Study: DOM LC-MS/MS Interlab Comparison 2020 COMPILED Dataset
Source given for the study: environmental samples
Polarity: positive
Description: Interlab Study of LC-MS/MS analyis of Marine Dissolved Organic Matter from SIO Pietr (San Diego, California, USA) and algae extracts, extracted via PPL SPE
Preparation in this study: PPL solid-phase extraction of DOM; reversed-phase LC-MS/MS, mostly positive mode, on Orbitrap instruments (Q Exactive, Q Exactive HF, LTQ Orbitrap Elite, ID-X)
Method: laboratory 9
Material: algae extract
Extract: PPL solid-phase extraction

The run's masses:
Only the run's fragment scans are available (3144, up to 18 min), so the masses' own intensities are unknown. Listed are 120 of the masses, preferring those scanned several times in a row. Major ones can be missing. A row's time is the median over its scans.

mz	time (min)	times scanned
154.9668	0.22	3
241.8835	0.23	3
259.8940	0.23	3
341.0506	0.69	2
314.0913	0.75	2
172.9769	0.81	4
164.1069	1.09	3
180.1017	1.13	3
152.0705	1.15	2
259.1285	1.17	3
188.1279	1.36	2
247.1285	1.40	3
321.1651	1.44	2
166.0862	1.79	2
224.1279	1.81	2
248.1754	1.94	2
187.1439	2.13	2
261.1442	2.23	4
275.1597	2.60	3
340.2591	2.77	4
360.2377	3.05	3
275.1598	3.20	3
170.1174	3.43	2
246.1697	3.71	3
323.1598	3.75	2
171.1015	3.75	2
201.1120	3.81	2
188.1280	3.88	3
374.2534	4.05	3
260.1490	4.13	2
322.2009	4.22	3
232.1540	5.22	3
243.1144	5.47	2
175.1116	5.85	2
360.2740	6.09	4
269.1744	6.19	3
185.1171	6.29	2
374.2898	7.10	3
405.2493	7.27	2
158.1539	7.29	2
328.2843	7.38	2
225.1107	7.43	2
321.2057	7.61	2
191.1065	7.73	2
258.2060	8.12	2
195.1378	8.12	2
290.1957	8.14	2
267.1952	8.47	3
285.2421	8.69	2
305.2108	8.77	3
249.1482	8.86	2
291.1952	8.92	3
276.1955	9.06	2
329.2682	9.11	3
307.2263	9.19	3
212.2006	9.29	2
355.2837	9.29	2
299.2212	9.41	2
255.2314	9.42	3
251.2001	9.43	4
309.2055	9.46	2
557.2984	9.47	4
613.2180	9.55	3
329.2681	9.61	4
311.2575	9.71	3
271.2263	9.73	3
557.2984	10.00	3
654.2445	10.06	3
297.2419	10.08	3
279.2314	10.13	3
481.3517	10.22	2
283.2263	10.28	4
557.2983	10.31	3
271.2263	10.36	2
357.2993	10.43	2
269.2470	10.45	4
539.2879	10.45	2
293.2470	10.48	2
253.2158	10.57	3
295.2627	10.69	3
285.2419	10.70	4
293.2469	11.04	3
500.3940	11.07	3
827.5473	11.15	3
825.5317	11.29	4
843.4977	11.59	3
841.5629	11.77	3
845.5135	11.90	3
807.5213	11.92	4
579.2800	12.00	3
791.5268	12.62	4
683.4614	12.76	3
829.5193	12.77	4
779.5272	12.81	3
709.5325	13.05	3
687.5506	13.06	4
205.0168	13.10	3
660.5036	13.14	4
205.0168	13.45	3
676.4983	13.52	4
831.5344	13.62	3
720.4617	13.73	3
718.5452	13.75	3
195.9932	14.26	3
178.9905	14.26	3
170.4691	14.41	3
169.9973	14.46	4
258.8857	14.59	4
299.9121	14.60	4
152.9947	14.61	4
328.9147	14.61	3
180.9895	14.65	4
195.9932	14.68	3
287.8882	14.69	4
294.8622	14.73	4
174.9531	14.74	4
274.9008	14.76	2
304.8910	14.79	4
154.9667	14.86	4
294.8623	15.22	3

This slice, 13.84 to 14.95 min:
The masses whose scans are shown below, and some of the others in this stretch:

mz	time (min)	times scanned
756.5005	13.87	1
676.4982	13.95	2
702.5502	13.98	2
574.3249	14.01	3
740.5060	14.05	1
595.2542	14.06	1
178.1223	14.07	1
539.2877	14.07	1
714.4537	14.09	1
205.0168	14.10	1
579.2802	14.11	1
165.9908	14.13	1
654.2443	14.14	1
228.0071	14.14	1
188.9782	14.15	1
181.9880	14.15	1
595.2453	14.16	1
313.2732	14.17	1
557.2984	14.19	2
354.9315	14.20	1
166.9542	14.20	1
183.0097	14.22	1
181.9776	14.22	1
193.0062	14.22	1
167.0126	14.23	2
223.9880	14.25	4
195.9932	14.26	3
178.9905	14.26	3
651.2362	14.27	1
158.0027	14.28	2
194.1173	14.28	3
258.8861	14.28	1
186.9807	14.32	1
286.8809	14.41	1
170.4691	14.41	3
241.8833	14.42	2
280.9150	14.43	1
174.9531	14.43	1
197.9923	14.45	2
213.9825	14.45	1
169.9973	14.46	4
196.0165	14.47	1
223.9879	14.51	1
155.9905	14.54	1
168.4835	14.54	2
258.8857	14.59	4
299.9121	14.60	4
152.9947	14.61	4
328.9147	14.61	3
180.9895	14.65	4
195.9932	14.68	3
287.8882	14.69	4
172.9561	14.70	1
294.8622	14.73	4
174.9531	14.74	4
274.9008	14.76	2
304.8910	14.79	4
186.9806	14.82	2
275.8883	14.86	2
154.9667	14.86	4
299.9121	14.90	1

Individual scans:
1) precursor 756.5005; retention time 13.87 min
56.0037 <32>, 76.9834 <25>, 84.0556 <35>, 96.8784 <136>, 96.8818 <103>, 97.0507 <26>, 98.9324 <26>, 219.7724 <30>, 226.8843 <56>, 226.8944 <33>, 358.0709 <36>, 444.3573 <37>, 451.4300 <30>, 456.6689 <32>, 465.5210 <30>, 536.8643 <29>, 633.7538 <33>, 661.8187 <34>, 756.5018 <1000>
The ion is C39H75KNO10+. This ion alone may not settle the call.

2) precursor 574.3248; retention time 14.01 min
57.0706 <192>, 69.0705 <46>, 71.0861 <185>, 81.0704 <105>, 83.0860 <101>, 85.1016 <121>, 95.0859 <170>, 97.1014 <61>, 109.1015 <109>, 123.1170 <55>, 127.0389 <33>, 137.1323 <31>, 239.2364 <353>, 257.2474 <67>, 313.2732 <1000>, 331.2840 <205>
Tentatively the lipid SQMG 16:0 (C25H48O11S, [M+NH4]+). Estimated probability 0.58.
Peak assignments: 331.2840 C19H39O4+; 313.2732 C19H37O3+; 257.2474 C16H33O2+; 239.2364 C16H31O+; 123.1170 C9H15+; 109.1015 C8H13+; 97.1014 C7H13+; 95.0859 C7H11+; 85.1016 C6H13+; 83.0860 C6H11+; 81.0704 C6H9+; 71.0861 C5H11+; 69.0705 C5H9+; 57.0706 C4H9+

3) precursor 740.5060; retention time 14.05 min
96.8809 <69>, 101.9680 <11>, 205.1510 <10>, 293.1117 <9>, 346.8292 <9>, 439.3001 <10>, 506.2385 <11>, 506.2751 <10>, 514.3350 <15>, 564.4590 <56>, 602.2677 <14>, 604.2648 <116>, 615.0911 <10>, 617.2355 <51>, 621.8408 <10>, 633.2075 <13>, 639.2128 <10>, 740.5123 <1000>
Best ion formula, uncertain: C39H75KNO9+. This ion alone may not settle the call.

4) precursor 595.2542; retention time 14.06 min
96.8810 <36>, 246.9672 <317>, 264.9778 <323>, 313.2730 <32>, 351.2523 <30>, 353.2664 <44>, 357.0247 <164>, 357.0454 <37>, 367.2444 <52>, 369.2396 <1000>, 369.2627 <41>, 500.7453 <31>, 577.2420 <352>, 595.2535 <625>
Tentatively the lipid SQMG 16:0 (C25H48O11S, [M+K]+). This ion alone may not settle the call. Estimated probability 0.55.
Peak assignments: 595.2535 C25H48KO11S+ (precursor); 369.2396 C19H38KO4+; 367.2444 C20H40KOS+; 357.0247 C9H18KO10S+; 264.9778 C6H10KO7S+; 246.9672 C6H8KO6S+

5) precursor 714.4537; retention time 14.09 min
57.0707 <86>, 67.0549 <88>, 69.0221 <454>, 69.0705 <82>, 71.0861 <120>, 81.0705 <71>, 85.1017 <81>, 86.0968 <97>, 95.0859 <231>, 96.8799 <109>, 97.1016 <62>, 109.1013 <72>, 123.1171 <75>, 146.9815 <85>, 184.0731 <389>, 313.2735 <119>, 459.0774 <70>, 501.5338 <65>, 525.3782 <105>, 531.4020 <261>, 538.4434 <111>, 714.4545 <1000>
Low-mass fragments fit 123.1171 C9H15+, 109.1013 C8H13+, 97.1016 C7H13+, 95.0859 C7H11+, 86.0968 C5H12N+, 85.1017 C6H13+, 81.0705 C6H9+, 71.0861 C5H11+. Formula: undetermined. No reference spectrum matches.

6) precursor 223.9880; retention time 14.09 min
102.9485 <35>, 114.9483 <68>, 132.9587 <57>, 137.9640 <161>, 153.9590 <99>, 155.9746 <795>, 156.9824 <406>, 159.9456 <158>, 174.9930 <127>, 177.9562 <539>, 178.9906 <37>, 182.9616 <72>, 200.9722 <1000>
Likely inorganic or metal-containing ion. Estimated probability 0.80.

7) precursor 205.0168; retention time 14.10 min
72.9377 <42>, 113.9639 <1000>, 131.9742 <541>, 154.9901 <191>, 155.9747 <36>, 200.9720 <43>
Likely inorganic or metal-containing ion. Estimated probability 0.80.

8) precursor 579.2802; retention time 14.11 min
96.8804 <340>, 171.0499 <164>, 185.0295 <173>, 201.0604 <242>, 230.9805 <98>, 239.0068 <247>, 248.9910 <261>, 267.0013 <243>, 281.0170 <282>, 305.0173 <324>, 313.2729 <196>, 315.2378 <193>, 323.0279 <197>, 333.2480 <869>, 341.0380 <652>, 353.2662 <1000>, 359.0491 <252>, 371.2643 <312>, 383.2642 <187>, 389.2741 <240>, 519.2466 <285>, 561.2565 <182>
Elutes with scan 4, and the two masses fit one molecule, C25H48O11S, as [M+K]+ there and [M+Na]+ here. So this ion is probably C25H48NaO11S+.

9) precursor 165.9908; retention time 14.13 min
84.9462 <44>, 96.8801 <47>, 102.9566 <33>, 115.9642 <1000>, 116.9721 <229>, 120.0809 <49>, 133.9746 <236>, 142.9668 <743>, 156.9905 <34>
Likely inorganic or metal-containing ion. Estimated probability 0.80.

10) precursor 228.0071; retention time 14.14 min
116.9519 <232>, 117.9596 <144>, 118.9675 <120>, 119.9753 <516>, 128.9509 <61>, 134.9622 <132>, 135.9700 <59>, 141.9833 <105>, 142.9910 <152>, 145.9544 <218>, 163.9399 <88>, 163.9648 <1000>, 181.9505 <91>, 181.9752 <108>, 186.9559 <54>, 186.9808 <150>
Likely inorganic or metal-containing ion. Estimated probability 0.80.

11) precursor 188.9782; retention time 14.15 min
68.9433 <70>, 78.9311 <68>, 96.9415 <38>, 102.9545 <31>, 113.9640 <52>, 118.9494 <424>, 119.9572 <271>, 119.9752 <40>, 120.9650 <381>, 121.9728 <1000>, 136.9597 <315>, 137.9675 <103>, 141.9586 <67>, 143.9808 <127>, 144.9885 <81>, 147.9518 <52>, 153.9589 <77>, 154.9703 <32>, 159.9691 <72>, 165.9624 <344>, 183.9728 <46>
Likely inorganic or metal-containing ion. Estimated probability 0.80.

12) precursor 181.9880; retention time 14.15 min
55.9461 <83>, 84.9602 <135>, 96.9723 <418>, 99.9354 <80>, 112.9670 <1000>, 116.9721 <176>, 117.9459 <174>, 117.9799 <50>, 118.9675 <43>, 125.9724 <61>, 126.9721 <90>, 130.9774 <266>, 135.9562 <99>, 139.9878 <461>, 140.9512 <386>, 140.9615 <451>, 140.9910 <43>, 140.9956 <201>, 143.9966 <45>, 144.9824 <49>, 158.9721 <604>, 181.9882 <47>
Likely inorganic or metal-containing ion. Estimated probability 0.80.

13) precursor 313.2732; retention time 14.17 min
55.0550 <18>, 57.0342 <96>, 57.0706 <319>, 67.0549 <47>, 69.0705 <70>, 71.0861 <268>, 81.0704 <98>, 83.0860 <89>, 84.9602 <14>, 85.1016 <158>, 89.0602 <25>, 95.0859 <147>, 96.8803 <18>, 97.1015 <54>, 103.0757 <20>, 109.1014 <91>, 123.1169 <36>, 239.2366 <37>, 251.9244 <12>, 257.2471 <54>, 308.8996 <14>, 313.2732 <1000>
Probably MG 16:0, C19H38O4, as [M+H-H2O]+. Estimated probability 0.84.
Peak assignments: 313.2732 C19H37O3+ (precursor); 257.2471 C16H33O2+; 239.2366 C16H31O+; 123.1169 C9H15+; 109.1014 C8H13+; 103.0757 C5H11O2+; 97.1015 C7H13+; 95.0859 C7H11+; 85.1016 C6H13+; 83.0860 C6H11+; 81.0704 C6H9+; 71.0861 C5H11+; 69.0705 C5H9+; 67.0549 C5H7+; 57.0706 C4H9+; 57.0342 C3H5O+; 55.0550 C4H7+

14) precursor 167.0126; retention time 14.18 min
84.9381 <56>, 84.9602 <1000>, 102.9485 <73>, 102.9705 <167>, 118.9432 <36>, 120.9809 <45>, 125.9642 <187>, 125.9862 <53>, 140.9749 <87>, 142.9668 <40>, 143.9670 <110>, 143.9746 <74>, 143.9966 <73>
Likely inorganic or metal-containing ion. Estimated probability 0.80.

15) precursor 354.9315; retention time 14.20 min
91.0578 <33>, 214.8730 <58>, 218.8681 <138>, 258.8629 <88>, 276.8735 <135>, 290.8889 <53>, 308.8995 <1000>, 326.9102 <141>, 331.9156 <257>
Likely inorganic or metal-containing ion. Estimated probability 0.80.

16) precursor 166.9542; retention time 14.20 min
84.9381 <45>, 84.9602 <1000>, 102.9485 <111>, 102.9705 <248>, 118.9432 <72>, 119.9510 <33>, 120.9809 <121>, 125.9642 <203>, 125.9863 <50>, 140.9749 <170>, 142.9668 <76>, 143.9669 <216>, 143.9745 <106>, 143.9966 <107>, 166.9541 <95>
Likely inorganic or metal-containing ion. Estimated probability 0.80.

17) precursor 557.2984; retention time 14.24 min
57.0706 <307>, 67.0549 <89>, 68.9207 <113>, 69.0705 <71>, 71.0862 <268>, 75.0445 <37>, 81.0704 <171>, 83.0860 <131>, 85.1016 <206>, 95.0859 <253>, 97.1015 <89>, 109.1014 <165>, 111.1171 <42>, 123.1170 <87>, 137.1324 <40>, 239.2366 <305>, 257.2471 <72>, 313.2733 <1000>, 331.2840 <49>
Probably SQMG 16:0, C25H48O11S, as [M+H]+. Estimated probability 0.73.
Peak assignments: 331.2840 C19H39O4+; 313.2733 C19H37O3+; 257.2471 C16H33O2+; 239.2366 C16H31O+; 123.1170 C9H15+; 111.1171 C8H15+; 109.1014 C8H13+; 97.1015 C7H13+; 95.0859 C7H11+; 85.1016 C6H13+; 83.0860 C6H11+; 81.0704 C6H9+; 71.0862 C5H11+; 69.0705 C5H9+; 67.0549 C5H7+; 57.0706 C4H9+

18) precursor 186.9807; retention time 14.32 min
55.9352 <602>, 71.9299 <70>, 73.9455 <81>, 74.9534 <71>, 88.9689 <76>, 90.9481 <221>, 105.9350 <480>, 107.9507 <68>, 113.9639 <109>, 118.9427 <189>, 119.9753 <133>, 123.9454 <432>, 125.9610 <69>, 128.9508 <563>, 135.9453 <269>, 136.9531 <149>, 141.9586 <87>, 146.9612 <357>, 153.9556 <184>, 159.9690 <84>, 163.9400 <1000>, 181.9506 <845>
Likely inorganic or metal-containing ion. Estimated probability 0.80.

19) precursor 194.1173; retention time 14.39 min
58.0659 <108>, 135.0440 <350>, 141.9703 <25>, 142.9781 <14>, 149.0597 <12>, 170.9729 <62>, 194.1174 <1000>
Likely formula C11H16NO2 ([M]+, ion C11H16NO2+). Estimated probability 0.86.
Structure candidates for C11H16NO2 [M]+, most likely first: (4-carboxyphenyl)methyl-trimethylazanium, C[N+](C)(C)Cc1ccc(C(=O)O)cc1 0.52; (3-carboxyphenyl)methyl-trimethylazanium, C[N+](C)(C)Cc1cccc(C(=O)O)c1 0.06; none of these 0.42
Peak assignments: 194.1174 C11H16NO2+ (precursor); 135.0440 C8H7O2+; 58.0659 C3H8N+

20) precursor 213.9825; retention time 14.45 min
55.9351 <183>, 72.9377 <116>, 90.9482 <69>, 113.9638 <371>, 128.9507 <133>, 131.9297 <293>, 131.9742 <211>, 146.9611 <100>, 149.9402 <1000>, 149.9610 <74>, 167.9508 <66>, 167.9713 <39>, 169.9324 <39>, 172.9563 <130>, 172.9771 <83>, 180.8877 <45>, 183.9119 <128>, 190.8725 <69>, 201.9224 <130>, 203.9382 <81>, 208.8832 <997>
Likely inorganic or metal-containing ion. Estimated probability 0.80.

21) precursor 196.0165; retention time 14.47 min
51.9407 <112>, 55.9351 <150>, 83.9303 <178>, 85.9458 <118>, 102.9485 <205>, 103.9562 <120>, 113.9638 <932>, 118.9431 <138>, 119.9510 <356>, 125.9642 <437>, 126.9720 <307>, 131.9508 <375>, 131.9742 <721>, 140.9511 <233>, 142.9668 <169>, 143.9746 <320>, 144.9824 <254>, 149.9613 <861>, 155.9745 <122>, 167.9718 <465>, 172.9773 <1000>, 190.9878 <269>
Likely inorganic or metal-containing ion. Estimated probability 0.80.

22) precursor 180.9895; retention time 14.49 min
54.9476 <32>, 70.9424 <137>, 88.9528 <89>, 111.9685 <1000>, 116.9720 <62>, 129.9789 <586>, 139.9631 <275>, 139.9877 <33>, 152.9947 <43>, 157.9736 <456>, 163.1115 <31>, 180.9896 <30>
Likely inorganic or metal-containing ion. Estimated probability 0.80.

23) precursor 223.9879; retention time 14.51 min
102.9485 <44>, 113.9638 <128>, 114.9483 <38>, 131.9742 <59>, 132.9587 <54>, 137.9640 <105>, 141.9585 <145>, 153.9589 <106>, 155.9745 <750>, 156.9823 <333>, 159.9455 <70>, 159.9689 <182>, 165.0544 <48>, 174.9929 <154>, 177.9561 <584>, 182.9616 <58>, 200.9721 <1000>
Likely inorganic or metal-containing ion. Estimated probability 0.80.

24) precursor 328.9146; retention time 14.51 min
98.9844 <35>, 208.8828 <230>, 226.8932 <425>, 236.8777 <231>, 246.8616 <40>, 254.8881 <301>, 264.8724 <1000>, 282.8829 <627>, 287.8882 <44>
Likely inorganic or metal-containing ion. Estimated probability 0.80.

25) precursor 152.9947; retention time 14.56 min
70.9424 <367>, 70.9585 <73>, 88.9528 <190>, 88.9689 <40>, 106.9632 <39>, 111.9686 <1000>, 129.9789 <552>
Likely inorganic or metal-containing ion. Estimated probability 0.80.

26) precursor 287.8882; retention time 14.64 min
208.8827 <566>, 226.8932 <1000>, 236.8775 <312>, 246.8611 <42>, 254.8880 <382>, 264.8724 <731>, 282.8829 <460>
Likely inorganic or metal-containing ion. Estimated probability 0.80.

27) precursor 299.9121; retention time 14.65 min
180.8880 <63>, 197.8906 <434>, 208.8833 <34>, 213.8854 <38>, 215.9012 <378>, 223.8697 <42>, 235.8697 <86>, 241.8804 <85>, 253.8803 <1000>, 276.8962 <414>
Likely inorganic or metal-containing ion. Estimated probability 0.80.

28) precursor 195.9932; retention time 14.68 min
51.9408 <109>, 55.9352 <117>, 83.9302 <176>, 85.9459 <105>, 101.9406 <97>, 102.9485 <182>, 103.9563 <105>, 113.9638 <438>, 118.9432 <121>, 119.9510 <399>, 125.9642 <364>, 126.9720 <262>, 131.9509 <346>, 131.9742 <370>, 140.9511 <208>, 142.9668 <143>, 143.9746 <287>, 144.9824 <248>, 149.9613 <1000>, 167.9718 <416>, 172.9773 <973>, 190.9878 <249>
Likely inorganic or metal-containing ion. Estimated probability 0.80.

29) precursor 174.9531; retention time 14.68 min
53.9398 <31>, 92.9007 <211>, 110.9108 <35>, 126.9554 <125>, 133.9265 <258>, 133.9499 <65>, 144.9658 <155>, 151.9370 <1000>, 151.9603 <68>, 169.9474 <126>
Likely inorganic or metal-containing ion. Estimated probability 0.80.

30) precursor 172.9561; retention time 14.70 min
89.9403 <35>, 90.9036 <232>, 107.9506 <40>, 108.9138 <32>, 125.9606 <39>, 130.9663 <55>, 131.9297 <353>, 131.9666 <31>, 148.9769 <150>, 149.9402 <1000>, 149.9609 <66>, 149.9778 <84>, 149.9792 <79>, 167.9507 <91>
Likely inorganic or metal-containing ion. Estimated probability 0.80.

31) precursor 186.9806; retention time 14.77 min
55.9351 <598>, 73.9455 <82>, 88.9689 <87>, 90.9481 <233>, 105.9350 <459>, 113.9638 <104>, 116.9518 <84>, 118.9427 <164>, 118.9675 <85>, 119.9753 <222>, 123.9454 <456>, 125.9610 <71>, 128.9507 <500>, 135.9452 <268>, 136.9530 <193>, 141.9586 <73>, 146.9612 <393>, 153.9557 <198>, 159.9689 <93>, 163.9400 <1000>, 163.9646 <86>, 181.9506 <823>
Likely inorganic or metal-containing ion. Estimated probability 0.80.

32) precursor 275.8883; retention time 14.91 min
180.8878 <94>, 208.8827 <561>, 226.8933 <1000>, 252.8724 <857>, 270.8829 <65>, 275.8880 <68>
Likely inorganic or metal-containing ion. Estimated probability 0.80.

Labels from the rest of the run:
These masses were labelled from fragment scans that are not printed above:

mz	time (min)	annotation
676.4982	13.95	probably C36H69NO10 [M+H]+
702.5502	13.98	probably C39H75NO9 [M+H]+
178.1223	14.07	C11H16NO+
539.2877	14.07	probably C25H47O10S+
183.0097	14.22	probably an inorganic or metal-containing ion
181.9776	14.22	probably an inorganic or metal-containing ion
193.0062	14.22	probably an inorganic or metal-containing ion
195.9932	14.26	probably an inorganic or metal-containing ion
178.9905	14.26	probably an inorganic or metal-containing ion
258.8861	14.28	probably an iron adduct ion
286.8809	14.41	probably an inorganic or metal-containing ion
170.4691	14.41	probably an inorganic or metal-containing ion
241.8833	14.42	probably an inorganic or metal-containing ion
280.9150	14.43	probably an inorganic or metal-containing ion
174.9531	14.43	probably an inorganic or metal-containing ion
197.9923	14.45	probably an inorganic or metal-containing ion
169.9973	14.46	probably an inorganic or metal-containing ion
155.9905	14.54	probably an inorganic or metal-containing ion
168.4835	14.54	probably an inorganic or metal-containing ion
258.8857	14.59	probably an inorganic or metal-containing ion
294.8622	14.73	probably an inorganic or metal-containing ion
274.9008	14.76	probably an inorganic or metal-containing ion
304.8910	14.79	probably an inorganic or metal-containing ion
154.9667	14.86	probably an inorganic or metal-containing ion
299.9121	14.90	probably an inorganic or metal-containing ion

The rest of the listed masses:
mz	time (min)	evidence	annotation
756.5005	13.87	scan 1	probably C39H75KNO10+
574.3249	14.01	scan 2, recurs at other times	tentatively SQMG 16:0, C25H48O11S [M+NH4]+ (perhaps background, or a peak's tail)
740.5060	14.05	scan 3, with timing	probably [M+K]+ of the molecule that gives 702.5502 (C39H75NO9)
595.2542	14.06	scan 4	tentatively SQMG 16:0, C25H48O11S [M+K]+
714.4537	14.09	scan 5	not assigned
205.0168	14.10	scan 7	probably an inorganic or metal-containing ion
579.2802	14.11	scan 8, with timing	probably [M+Na]+ of the molecule that gives 557.2984 (likely SQMG 16:0)
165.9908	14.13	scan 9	probably an inorganic or metal-containing ion
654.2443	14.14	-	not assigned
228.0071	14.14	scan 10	probably an inorganic or metal-containing ion
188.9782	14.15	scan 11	probably an inorganic or metal-containing ion
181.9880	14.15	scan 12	probably an inorganic or metal-containing ion
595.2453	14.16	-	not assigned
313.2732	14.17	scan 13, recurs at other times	likely MG 16:0, C19H38O4 [M+H-H2O]+ (perhaps background, or a peak's tail)
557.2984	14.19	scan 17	likely SQMG 16:0, C25H48O11S [M+H]+
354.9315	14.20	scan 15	probably an inorganic or metal-containing ion
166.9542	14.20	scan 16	probably an inorganic or metal-containing ion
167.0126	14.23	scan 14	probably an inorganic or metal-containing ion
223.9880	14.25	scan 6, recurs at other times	probably an inorganic or metal-containing ion (perhaps background, or a peak's tail)
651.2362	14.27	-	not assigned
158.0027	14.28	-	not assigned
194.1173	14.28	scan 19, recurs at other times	probably C11H16NO2 [M]+ (perhaps background, or a peak's tail)
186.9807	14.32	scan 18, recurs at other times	probably an inorganic or metal-containing ion (perhaps background, or a peak's tail)
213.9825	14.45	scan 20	probably an inorganic or metal-containing ion
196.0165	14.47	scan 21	probably an inorganic or metal-containing ion
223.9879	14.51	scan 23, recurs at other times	probably an inorganic or metal-containing ion (perhaps background, or a peak's tail)
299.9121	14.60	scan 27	probably an inorganic or metal-containing ion
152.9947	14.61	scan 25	probably an inorganic or metal-containing ion
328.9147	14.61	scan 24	probably an inorganic or metal-containing ion
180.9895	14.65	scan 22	probably an inorganic or metal-containing ion
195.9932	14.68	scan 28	probably an inorganic or metal-containing ion
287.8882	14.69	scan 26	probably an inorganic or metal-containing ion
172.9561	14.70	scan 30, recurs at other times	probably an inorganic or metal-containing ion (perhaps background, or a peak's tail)
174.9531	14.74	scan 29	probably an inorganic or metal-containing ion
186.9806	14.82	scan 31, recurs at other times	probably an inorganic or metal-containing ion (perhaps background, or a peak's tail)
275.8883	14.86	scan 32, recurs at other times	probably an inorganic or metal-containing ion (perhaps background, or a peak's tail)

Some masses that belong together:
- At 13.98 min, 2 masses probably come from one molecule, C39H75NO9: 702.5502 [M+H]+ and 740.5060 [M+K]+.
- At 14.19 min, 2 masses probably come from one molecule, likely SQMG 16:0 (C25H48O11S): 557.2984 [M+H]+ and 579.2802 [M+Na]+.